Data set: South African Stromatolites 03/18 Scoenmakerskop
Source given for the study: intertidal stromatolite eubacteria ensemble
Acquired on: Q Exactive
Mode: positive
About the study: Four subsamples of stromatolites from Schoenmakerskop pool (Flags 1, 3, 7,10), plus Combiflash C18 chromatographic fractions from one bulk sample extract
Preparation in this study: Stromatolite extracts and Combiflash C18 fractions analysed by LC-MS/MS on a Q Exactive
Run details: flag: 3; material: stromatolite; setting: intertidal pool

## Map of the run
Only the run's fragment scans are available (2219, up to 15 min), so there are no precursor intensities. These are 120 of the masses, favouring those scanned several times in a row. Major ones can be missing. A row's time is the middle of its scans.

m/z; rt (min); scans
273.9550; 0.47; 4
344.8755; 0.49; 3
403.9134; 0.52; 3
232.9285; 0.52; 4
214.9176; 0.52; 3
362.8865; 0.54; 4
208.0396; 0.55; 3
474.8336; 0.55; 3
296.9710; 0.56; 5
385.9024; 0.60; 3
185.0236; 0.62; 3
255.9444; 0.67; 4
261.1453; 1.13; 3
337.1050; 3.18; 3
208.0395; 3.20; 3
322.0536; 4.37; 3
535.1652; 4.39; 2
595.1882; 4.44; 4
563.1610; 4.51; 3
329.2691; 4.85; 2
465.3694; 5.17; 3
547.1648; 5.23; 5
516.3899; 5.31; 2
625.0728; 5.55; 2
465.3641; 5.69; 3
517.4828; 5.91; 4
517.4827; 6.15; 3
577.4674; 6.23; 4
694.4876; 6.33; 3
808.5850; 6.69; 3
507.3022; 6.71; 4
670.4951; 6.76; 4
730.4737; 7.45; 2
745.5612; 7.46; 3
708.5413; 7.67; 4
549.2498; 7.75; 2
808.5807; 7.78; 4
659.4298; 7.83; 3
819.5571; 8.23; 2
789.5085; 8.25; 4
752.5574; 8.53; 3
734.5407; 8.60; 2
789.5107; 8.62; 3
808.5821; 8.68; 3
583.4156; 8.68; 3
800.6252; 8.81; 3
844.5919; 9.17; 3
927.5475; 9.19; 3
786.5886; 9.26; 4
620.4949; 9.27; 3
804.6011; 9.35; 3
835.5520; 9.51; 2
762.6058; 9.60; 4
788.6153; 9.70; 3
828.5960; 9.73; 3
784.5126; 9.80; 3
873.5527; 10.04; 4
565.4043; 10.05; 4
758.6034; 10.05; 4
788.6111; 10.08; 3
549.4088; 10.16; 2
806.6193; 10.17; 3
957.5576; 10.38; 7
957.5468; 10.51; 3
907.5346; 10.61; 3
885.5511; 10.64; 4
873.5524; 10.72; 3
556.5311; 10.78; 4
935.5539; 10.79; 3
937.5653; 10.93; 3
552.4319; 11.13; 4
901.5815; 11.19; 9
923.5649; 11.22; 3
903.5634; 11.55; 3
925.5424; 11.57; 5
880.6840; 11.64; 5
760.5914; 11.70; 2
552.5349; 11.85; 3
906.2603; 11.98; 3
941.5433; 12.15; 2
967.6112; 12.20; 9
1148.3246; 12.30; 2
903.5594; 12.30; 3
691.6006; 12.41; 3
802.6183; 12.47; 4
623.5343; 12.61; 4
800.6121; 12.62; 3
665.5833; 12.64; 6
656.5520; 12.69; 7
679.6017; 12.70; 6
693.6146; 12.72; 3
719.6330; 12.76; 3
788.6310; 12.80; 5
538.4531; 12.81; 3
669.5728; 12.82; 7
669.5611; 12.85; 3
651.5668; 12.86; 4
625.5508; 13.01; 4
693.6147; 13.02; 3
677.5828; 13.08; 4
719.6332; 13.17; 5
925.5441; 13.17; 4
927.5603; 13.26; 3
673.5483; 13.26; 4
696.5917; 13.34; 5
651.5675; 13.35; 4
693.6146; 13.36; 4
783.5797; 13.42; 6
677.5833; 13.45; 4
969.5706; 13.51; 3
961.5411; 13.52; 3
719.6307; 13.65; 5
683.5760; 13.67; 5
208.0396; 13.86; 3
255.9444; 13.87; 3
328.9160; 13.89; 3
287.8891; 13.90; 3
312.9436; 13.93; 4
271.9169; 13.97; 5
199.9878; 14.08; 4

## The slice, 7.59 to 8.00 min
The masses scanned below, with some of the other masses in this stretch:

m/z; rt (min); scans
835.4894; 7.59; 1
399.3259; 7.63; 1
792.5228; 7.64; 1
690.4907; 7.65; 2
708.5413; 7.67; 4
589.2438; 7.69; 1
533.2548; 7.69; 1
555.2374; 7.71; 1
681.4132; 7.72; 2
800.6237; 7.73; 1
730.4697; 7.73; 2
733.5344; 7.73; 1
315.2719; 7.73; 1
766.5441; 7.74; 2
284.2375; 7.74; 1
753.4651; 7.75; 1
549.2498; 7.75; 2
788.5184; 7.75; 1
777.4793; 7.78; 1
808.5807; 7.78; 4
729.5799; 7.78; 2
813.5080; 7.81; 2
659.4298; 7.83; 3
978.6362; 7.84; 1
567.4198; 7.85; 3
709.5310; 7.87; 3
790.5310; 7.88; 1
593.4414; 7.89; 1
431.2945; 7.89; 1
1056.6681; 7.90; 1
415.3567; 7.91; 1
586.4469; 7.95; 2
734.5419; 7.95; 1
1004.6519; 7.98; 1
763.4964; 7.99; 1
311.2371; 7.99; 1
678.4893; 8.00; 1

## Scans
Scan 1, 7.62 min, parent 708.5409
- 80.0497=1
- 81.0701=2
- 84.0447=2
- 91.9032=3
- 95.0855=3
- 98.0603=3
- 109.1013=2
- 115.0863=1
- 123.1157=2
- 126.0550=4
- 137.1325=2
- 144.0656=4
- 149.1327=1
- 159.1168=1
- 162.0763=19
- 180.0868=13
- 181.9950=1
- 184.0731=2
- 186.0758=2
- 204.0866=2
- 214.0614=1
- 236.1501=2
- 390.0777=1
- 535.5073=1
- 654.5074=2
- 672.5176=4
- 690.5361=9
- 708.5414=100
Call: Likely Bacteriohopanetetrol carbapseudopentose ether, CC(CCC(O)C(O)C(O)COC1C(N)C(O)C(O)C1(O)CO)C1CCC2(C)C1CCC1(C)C2CCC2C3(C)CCCC(C)(C)C3CCC21C or a close isomer (C41H73NO8, [M+H]+). Confidence 0.78. Likely class: Prenol lipids.
Peaks: 80.0497 C5H6N+; 81.0701 C6H9+; 84.0447 C4H6NO+; 95.0855 C7H11+; 98.0603 C5H8NO+; 109.1013 C8H13+; 126.0550 C6H8NO2+; 137.1325 C10H17+; 144.0656 C6H10NO3+; 149.1327 C11H17+; 159.1168 C12H15+; 162.0763 C6H12NO4+; 180.0868 C6H14NO5+; 186.0758 C8H12NO4+; 204.0866 C8H14NO5+; 236.1501 C10H22NO5+; 535.5073 C35H67O3+; 672.5176 C41H70NO6+; 708.5414 precursor
Structure candidates for C41H73NO8 [M+H]+, most likely first: Bacteriohopanetetrol carbapseudopentose ether, CC(CCC(O)C(O)C(O)COC1C(N)C(O)C(O)C1(O)CO)C1CCC2(C)C1CCC1(C)C2CCC2C3(C)CCCC(C)(C)C3CCC21C: 36%; Bacteriohopanetetrol glucosamine, CC(CCC(O)C(O)C(O)COC1OC(CO)C(O)C(O)C1N)C1CCC2(C)C1CCC1(C)C2CCC2C3(C)CCCC(C)(C)C3CCC21C: 5%; CC(CCC(O)C(O)C(O)COC1OC(CN)C(O)C(O)C1O)C1CCC2(C)C1CCC1(C)C2CCC2C3(C)CCCC(C)(C)C3CCC21C: 3%; not listed: 56%

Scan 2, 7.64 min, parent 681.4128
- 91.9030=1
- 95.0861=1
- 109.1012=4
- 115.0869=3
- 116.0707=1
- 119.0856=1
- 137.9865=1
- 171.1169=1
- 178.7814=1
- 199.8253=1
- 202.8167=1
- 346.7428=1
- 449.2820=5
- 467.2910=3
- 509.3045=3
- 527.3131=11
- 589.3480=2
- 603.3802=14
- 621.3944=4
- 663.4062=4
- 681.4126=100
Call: C42H58NaO6+; most likely C42H58O6 as [M+Na]+. No structure assigned. Confidence 0.97. Likely class: Prenol lipids.
Peaks: 95.0861 C7H11+; 109.1012 C8H13+; 119.0856 C9H11+; 171.1169 C13H15+; 449.2820 C31H38NaO+; 467.2910 C31H40NaO2+; 527.3131 C33H44NaO4+; 589.3480 C35H50NaO6+; 603.3802 C40H52NaO3+; 663.4062 C42H56NaO5+; 681.4126 precursor

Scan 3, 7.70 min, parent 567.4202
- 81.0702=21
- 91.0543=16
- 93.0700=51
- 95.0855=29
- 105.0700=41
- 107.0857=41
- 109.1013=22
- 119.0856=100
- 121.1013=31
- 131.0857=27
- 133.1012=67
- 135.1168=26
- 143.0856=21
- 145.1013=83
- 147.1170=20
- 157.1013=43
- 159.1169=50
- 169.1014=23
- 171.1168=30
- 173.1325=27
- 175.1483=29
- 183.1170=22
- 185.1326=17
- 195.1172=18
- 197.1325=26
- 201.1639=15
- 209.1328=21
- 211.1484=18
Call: Composition C40H55O2+; not identified further. Confidence 1.00. Likely class: Prenol lipids.
Peaks: 81.0702 C6H9+; 91.0543 C7H7+; 93.0700 C7H9+; 95.0855 C7H11+; 105.0700 C8H9+; 107.0857 C8H11+; 109.1013 C8H13+; 119.0856 C9H11+; 121.1013 C9H13+; 131.0857 C10H11+; 133.1012 C10H13+; 135.1168 C10H15+; 143.0856 C11H11+; 145.1013 C11H13+; 147.1170 C11H15+; 157.1013 C12H13+; 159.1169 C12H15+; 169.1014 C13H13+; 171.1168 C13H15+; 173.1325 C13H17+; 175.1483 C13H19+; 183.1170 C14H15+; 185.1326 C14H17+; 195.1172 C15H15+; 197.1325 C15H17+; 201.1639 C15H21+; 209.1328 C16H17+; 211.1484 C16H19+

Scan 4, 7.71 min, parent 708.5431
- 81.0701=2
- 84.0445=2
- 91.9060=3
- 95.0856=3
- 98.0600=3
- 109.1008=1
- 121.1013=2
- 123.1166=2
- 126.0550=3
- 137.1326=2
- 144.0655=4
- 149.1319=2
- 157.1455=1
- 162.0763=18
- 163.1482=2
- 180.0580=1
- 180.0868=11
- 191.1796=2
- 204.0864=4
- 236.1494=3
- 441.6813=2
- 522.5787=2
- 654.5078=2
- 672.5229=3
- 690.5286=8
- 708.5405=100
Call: Tentative: Bacteriohopanetetrol carbapseudopentose ether (C41H73NO8, [M+H]+), C1CC2C(C(C)CCC(O)C(O)C(O)COC3C(N)C(O)C(O)C3(O)CO)CCC2(C)C2CCC3C4(C)CCCC(C)(C)C4CCC3(C)C12C, or a close isomer. (Prenol lipids).
Peaks: 81.0701 C6H9+; 95.0856 C7H11+; 109.1008 C8H13+; 123.1166 C9H15+; 126.0550 C6H8NO2+; 137.1326 C10H17+; 144.0655 C6H10NO3+; 149.1319 C11H17+; 162.0763 C6H12NO4+; 163.1482 C12H19+; 180.0868 C6H14NO5+; 191.1796 C14H23+; 204.0864 C8H14NO5+; 690.5286 C41H72NO7+; 708.5405 precursor

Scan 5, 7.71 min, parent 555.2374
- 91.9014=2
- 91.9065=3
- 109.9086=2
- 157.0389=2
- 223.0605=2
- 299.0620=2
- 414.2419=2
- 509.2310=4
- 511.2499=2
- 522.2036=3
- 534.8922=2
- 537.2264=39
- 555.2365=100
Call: C33H32N4NaO3+; most likely C33H32N4O3 as [M+Na]+. No structure assigned. Confidence 0.75. Likely class: Tetrapyrroles and derivatives. This ion alone may not settle the call.
Peaks: 157.0389 C9H5N2O+; 509.2310 C32H30N4NaO+; 511.2499 C32H32N4NaO+; 537.2264 C33H30N4NaO2+; 555.2365 precursor

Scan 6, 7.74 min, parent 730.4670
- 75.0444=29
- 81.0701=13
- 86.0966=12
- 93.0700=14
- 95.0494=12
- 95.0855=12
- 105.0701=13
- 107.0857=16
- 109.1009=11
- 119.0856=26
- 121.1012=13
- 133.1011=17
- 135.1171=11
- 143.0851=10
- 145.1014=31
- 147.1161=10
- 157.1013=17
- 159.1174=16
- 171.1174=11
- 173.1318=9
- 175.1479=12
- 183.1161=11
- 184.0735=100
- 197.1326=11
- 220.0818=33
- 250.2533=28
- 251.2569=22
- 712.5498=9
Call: Small ions: 173.1318 C13H17+, 171.1174 C13H15+, 159.1174 C12H15+, 157.1013 C12H13+, 145.1014 C11H13+, 143.0851 C11H11+, 135.1171 C10H15+, 133.1011 C10H13+, 121.1012 C9H13+, 119.0856 C9H11+, 109.1009 C8H13+, 107.0857 C8H11+, 105.0701 C8H9+, 95.0855 C7H11+, 95.0494 C6H7O+, 93.0700 C7H9+, 86.0966 C5H12N+, 81.0701 C6H9+, 75.0444 C3H7O2+. Tentative formulas, best first: C38H69NO10P+ 0.40; C45H64NO7+ 0.16. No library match.

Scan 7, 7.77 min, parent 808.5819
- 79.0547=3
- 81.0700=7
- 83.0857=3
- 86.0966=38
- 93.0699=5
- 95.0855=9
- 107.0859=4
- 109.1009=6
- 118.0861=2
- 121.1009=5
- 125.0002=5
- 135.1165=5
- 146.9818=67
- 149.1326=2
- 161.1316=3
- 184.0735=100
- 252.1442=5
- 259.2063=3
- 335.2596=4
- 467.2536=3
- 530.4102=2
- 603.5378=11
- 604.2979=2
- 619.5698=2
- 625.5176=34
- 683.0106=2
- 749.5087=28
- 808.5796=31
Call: Ion formula probably C44H84NNaO8P+. Confidence 0.77. Likely class: Glycerophospholipids.
Peaks: 81.0700 C6H9+; 86.0966 C5H12N+; 93.0699 C7H9+; 95.0855 C7H11+; 109.1009 C8H13+; 121.1009 C9H13+; 135.1165 C10H15+; 146.9818 C2H5NaO4P+; 335.2596 C21H35O3+; 749.5087 C41H75NaO8P+; 808.5796 precursor

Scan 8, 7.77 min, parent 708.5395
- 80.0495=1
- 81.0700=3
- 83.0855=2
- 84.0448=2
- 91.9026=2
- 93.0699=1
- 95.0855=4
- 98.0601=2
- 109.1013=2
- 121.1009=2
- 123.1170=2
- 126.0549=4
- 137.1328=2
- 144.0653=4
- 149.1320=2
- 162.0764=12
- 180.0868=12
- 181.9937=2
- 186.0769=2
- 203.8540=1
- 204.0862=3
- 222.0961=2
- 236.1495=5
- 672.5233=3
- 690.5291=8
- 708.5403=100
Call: Tentative: Bacteriohopanetetrol carbapseudopentose ether (C41H73NO8, [M+H]+), CC(CCC(O)C(O)C(O)COC1C(N)C(O)C(O)C1(O)CO)C1CCC2(C)C1CCC1(C)C2CCC2C3(C)CCCC(C)(C)C3CCC21C, or a close isomer. Compound class: Prenol lipids.
Peaks: 81.0700 C6H9+; 95.0855 C7H11+; 109.1013 C8H13+; 123.1170 C9H15+; 126.0549 C6H8NO2+; 137.1328 C10H17+; 144.0653 C6H10NO3+; 149.1320 C11H17+; 162.0764 C6H12NO4+; 180.0868 C6H14NO5+; 204.0862 C8H14NO5+; 690.5291 C41H72NO7+; 708.5403 precursor

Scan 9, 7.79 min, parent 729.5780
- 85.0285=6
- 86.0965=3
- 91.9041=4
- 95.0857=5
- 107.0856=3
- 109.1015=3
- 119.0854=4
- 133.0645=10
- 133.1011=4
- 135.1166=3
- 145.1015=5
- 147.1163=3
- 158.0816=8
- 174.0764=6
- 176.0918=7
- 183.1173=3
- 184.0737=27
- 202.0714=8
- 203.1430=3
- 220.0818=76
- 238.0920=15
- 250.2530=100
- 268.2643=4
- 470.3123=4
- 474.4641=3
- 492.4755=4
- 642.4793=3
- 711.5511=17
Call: Small ions: 158.0816 C7H12NO3+, 85.0285 C4H5O2+. Formula: undetermined. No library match.

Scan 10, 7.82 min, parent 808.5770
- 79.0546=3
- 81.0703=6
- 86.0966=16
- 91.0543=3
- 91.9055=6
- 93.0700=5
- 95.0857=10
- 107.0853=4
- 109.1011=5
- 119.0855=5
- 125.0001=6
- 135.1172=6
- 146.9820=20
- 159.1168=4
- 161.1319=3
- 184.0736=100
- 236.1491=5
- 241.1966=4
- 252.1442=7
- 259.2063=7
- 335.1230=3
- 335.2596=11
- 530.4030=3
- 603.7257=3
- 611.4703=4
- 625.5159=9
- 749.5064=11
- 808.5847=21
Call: Neutral losses: C3H9N to 749.5064. Small ions: 135.1172 C10H15+, 95.0857 C7H11+, 93.0700 C7H9+, 86.0966 C5H12N+, 81.0703 C6H9+. Formula: undetermined. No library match.

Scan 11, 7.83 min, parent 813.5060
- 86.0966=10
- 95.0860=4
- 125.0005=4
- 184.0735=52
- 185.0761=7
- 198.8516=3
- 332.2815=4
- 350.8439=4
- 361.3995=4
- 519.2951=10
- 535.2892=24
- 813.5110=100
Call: Small ions: 95.0860 C7H11+, 86.0966 C5H12N+. Formula: undetermined. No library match.

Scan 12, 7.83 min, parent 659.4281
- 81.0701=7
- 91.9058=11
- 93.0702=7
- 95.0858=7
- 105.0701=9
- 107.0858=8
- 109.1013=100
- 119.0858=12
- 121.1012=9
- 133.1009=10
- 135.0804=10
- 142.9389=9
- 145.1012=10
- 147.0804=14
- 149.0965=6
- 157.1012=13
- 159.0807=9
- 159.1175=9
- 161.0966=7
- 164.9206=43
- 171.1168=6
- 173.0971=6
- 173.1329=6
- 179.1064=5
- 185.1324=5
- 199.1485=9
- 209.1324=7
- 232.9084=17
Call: Tentatively Fucoxanthin, CC(=O)OC1CC(C)(C)C(=C=CC(C)=CC=CC(C)=CC=CC=C(C)C=CC=C(C)C(=O)CC23OC2(C)CC(O)CC3(C)C)C(C)(O)C1 (C42H58O6, [M+H]+). Confidence 0.61. Likely class: Prenol lipids.
Peaks: 81.0701 C6H9+; 93.0702 C7H9+; 95.0858 C7H11+; 105.0701 C8H9+; 107.0858 C8H11+; 109.1013 C8H13+; 119.0858 C9H11+; 121.1012 C9H13+; 133.1009 C10H13+; 135.0804 C9H11O+; 145.1012 C11H13+; 147.0804 C10H11O+; 149.0965 C10H13O+; 157.1012 C12H13+; 159.0807 C11H11O+; 159.1175 C12H15+; 161.0966 C11H13O+; 171.1168 C13H15+; 173.0971 C12H13O+; 173.1329 C13H17+; 179.1064 C11H15O2+; 185.1324 C14H17+; 199.1485 C15H19+; 209.1324 C16H17+
Structure candidates for C42H58O6 [M+H]+, most likely first: Fucoxanthin, CC(=O)OC1CC(C)(C)C(=C=CC(C)=CC=CC(C)=CC=CC=C(C)C=CC=C(C)C(=O)CC23OC2(C)CC(O)CC3(C)C)C(C)(O)C1: 61%; not listed: 39%

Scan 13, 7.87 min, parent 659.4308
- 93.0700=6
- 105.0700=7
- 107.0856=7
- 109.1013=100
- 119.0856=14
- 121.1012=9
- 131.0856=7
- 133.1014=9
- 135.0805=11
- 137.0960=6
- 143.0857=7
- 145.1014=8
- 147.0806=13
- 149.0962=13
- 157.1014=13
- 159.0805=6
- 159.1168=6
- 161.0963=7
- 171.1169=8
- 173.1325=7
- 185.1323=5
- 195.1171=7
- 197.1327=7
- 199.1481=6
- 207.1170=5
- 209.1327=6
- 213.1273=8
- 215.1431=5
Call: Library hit: Fucoxanthin; C42H58O6; [M+H]+; CC(=O)OC1CC(C)(C)C(=C=CC(C)=CC=CC(C)=CC=CC=C(C)C=CC=C(C)C(=O)CC23OC2(C)CC(O)CC3(C)C)C(C)(O)C1. (Prenol lipids).
Peaks: 93.0700 C7H9+; 105.0700 C8H9+; 107.0856 C8H11+; 109.1013 C8H13+; 119.0856 C9H11+; 121.1012 C9H13+; 131.0856 C10H11+; 133.1014 C10H13+; 135.0805 C9H11O+; 137.0960 C9H13O+; 143.0857 C11H11+; 145.1014 C11H13+; 147.0806 C10H11O+; 149.0962 C10H13O+; 157.1014 C12H13+; 159.0805 C11H11O+; 159.1168 C12H15+; 161.0963 C11H13O+; 171.1169 C13H15+; 173.1325 C13H17+; 185.1323 C14H17+; 195.1171 C15H15+; 197.1327 C15H17+; 199.1481 C15H19+; 207.1170 C16H15+; 209.1327 C16H17+; 213.1273 C15H17O+; 215.1431 C15H19O+

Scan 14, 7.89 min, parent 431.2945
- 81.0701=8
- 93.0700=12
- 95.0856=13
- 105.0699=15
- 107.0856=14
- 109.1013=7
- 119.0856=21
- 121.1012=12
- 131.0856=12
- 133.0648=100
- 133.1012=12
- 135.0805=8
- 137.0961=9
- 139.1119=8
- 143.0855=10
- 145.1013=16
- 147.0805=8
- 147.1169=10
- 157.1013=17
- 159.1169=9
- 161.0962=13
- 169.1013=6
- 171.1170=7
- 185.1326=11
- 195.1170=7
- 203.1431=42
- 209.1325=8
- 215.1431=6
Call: C30H39O2+; most likely C30H38O2 as [M+H]+. No structure assigned. Confidence 0.79.
Peaks: 81.0701 C6H9+; 93.0700 C7H9+; 95.0856 C7H11+; 105.0699 C8H9+; 107.0856 C8H11+; 109.1013 C8H13+; 119.0856 C9H11+; 121.1012 C9H13+; 131.0856 C10H11+; 133.0648 C9H9O+; 133.1012 C10H13+; 135.0805 C9H11O+; 137.0961 C9H13O+; 139.1119 C9H15O+; 143.0855 C11H11+; 145.1013 C11H13+; 147.0805 C10H11O+; 147.1169 C11H15+; 157.1013 C12H13+; 159.1169 C12H15+; 161.0962 C11H13O+; 169.1013 C13H13+; 171.1170 C13H15+; 185.1326 C14H17+; 195.1170 C15H15+; 203.1431 C14H19O+; 209.1325 C16H17+; 215.1431 C15H19O+
Structure candidates for C30H38O2 [M+H]+, most likely first: CC(C=O)=CC=CC(C)=CC=CC=C(C)C=CC=C(C)C=CC1=C(C)C(=O)CCC1(C)C (in silico): 14%; not listed: 86%

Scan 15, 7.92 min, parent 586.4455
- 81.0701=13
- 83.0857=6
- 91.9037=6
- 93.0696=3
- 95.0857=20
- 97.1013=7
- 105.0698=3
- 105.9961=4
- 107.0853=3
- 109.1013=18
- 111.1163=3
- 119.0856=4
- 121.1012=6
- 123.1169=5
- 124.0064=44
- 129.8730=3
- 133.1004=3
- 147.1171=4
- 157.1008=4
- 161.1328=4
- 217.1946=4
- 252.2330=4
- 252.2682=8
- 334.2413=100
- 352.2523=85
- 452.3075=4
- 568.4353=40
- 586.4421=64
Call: Neutral losses: H2O to 568.4353. Small ions: 121.1012 C9H13+, 109.1013 C8H13+, 97.1013 C7H13+, 95.0857 C7H11+, 83.0857 C6H11+, 81.0701 C6H9+. Formula: undetermined. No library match.

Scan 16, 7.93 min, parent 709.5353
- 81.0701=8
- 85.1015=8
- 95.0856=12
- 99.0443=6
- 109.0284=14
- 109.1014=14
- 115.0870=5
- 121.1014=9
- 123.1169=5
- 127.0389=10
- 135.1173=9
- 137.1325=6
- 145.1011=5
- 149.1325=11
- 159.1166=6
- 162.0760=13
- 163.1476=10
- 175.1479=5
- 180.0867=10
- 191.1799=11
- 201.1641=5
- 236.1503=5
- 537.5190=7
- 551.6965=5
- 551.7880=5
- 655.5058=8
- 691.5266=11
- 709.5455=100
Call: Ion formula probably C38H74N2NaO8+. This ion alone may not settle the call. Confidence 0.69.
Peaks: 81.0701 C6H9+; 85.1015 C6H13+; 95.0856 C7H11+; 99.0443 C5H7O2+; 109.0284 C6H5O2+; 109.1014 C8H13+; 115.0870 C5H11N2O+; 121.1014 C9H13+; 123.1169 C9H15+; 127.0389 C6H7O3+; 135.1173 C10H15+; 137.1325 C10H17+; 145.1011 C11H13+; 149.1325 C11H17+; 159.1166 C12H15+; 162.0760 C6H12NO4+; 163.1476 C12H19+; 175.1479 C13H19+; 180.0867 C6H14NO5+; 191.1799 C14H23+; 201.1641 C15H21+; 236.1503 C10H22NO5+; 691.5266 C38H72N2NaO7+

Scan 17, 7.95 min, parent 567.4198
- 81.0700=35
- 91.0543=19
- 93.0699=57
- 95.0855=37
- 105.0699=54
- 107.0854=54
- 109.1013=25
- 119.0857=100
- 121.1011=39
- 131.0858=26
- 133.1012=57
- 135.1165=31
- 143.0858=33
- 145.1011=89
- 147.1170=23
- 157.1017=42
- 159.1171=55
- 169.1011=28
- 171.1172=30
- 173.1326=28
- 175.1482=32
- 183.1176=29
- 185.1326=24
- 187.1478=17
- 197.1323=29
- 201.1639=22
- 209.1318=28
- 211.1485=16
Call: C40H55O2+; most likely C40H54O2 as [M+H]+. No structure assigned. Confidence 0.85. Likely class: Prenol lipids.
Peaks: 81.0700 C6H9+; 91.0543 C7H7+; 93.0699 C7H9+; 95.0855 C7H11+; 105.0699 C8H9+; 107.0854 C8H11+; 109.1013 C8H13+; 119.0857 C9H11+; 121.1011 C9H13+; 131.0858 C10H11+; 133.1012 C10H13+; 135.1165 C10H15+; 143.0858 C11H11+; 145.1011 C11H13+; 147.1170 C11H15+; 157.1017 C12H13+; 159.1171 C12H15+; 169.1011 C13H13+; 171.1172 C13H15+; 173.1326 C13H17+; 175.1482 C13H19+; 183.1176 C14H15+; 185.1326 C14H17+; 187.1478 C14H19+; 197.1323 C15H17+; 201.1639 C15H21+; 209.1318 C16H17+; 211.1485 C16H19+

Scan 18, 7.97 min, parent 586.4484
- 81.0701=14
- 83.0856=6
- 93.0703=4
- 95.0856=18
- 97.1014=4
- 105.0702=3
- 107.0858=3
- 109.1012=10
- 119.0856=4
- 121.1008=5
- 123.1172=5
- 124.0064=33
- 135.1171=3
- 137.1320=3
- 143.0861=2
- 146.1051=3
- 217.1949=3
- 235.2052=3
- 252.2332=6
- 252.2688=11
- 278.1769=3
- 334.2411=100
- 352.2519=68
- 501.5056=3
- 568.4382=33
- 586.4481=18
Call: C33H64NO5S+; most likely C33H63NO5S as [M+H]+. No structure assigned. Confidence 0.74. Likely class: Fatty Acyls.
Peaks: 81.0701 C6H9+; 83.0856 C6H11+; 95.0856 C7H11+; 109.1012 C8H13+; 121.1008 C9H13+; 123.1172 C9H15+; 124.0064 C2H6NO3S+; 252.2332 C16H30NO+; 252.2688 C17H34N+; 334.2411 C17H36NO3S+; 352.2519 C17H38NO4S+; 568.4382 C33H62NO4S+; 586.4481 precursor

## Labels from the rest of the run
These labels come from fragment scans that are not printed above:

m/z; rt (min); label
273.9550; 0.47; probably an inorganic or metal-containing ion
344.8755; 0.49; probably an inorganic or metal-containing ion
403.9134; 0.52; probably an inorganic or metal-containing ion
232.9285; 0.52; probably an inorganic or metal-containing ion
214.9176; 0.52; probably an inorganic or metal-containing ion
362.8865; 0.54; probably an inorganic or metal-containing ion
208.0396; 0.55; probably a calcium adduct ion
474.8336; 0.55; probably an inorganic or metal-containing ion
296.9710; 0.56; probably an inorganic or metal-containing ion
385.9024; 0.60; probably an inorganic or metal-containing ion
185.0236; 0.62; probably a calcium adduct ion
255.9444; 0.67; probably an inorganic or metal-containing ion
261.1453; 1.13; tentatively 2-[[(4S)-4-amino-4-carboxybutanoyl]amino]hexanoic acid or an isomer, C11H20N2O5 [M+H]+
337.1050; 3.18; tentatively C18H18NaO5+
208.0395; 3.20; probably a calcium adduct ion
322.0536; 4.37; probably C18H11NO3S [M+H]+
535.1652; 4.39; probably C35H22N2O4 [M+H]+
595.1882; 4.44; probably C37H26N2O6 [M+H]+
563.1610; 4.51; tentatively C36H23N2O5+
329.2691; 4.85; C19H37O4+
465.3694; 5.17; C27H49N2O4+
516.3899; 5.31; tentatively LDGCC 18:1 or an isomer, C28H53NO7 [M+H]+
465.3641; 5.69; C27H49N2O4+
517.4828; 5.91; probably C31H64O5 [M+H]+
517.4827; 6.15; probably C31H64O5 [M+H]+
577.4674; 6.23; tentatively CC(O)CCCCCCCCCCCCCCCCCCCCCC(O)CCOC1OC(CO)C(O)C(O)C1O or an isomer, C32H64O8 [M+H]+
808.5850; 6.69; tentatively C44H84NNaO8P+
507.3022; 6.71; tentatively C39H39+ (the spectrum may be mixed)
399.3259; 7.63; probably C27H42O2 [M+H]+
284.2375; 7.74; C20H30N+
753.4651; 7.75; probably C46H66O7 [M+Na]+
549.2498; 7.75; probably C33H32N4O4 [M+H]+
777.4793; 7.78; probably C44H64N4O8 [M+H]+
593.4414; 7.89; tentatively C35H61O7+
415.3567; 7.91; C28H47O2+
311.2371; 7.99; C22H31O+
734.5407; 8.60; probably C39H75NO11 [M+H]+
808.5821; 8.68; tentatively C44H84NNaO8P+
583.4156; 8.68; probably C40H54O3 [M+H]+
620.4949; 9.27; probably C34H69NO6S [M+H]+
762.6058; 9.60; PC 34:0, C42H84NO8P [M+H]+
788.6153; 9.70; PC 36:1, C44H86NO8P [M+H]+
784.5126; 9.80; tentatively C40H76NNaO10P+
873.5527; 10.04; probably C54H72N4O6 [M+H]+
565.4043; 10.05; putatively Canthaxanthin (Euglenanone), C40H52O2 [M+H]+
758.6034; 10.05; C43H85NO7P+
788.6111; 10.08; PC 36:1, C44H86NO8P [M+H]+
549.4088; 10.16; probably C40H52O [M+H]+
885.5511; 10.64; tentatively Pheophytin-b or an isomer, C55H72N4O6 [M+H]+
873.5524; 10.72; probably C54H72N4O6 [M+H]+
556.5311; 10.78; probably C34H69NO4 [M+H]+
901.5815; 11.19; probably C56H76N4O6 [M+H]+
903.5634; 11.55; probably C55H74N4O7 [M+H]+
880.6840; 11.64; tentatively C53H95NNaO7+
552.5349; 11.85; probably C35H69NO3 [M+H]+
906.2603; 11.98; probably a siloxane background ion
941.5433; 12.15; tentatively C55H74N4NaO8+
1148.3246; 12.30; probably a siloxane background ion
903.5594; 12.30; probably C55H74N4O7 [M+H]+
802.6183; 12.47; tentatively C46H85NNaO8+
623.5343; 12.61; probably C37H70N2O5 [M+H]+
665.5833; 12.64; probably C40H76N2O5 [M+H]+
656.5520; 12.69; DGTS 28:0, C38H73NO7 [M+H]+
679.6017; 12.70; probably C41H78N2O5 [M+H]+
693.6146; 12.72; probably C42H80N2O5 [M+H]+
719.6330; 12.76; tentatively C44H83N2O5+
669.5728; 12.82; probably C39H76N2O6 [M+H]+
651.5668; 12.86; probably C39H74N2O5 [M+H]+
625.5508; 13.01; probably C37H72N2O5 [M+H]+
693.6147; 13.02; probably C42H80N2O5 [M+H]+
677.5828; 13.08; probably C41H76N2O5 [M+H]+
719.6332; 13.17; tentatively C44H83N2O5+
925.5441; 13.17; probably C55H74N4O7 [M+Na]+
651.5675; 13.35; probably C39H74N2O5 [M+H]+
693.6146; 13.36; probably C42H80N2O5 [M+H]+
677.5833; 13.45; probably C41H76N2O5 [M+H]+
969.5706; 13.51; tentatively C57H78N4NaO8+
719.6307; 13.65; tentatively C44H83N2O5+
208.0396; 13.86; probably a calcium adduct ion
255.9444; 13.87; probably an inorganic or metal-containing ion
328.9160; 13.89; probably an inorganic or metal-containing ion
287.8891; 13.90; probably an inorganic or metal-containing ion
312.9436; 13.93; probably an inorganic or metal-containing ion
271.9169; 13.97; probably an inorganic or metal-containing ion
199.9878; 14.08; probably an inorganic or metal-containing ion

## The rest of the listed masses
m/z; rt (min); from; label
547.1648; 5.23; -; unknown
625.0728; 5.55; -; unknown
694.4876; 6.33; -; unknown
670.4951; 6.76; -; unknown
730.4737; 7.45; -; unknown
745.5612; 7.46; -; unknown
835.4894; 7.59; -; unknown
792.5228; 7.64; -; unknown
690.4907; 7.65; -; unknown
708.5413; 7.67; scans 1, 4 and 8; likely Bacteriohopanetetrol carbapseudopentose ether or an isomer, C41H73NO8 [M+H]+
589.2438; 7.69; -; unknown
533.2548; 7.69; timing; probably [M+H]+ of the molecule that gives 555.2374 (C33H32N4O3)
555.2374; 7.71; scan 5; probably C33H32N4O3 [M+Na]+
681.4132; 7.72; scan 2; probably C42H58O6 [M+Na]+
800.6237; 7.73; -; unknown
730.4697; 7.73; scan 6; unknown
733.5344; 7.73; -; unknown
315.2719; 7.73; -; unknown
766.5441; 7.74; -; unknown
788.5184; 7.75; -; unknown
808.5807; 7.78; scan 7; tentatively C44H84NNaO8P+
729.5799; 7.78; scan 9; unknown
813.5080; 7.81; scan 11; unknown
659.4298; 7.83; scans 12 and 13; putatively Fucoxanthin, C42H58O6 [M+H]+
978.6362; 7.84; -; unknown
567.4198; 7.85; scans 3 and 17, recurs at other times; probably C40H54O2 [M+H]+ (perhaps background, or a peak's tail)
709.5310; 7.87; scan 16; tentatively C38H74N2NaO8+
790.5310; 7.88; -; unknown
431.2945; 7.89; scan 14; probably C30H38O2 [M+H]+
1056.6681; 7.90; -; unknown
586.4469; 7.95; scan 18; probably C33H63NO5S [M+H]+
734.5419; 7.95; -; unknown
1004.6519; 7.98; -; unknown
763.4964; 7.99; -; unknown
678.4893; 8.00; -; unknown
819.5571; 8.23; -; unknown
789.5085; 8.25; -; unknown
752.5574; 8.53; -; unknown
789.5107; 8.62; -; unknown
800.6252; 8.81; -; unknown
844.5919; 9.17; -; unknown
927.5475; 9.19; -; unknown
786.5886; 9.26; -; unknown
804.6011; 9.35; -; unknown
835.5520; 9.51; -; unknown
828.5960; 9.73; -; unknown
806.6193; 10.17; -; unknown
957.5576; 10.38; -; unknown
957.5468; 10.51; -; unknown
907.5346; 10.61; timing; probably [M+Na]+ of the molecule that gives 885.5511 (tentatively Pheophytin-b or an isomer)
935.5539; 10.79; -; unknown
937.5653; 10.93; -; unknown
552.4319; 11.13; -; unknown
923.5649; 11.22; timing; probably [M+Na]+ of the molecule that gives 901.5815 (C56H76N4O6)
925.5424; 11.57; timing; probably [M+Na]+ of the molecule that gives 903.5634 (C55H74N4O7)
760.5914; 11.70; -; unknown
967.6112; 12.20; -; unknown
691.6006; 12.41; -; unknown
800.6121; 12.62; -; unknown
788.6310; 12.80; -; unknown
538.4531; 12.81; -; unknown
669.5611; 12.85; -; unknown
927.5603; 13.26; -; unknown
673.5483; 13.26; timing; probably [M+Na]+ of the molecule that gives 651.5675 (C39H74N2O5)
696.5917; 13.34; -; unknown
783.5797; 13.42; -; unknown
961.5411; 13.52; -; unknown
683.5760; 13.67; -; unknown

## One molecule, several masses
- At 7.71 min, 2 masses probably come from one molecule, C33H32N4O3: 555.2374 [M+Na]+ and 533.2548 [M+H]+.
- At 10.64 min, 2 masses probably come from one molecule, tentatively Pheophytin-b or an isomer (C55H72N4O6): 885.5511 [M+H]+ and 907.5346 [M+Na]+.
- At 11.19 min, 2 masses probably come from one molecule, C56H76N4O6: 901.5815 [M+H]+ and 923.5649 [M+Na]+.
- At 11.55 min, 2 masses probably come from one molecule, C55H74N4O7: 903.5634 [M+H]+ and 925.5424 [M+Na]+.
- At 13.35 min, 2 masses probably come from one molecule, C39H74N2O5: 651.5675 [M+H]+ and 673.5483 [M+Na]+.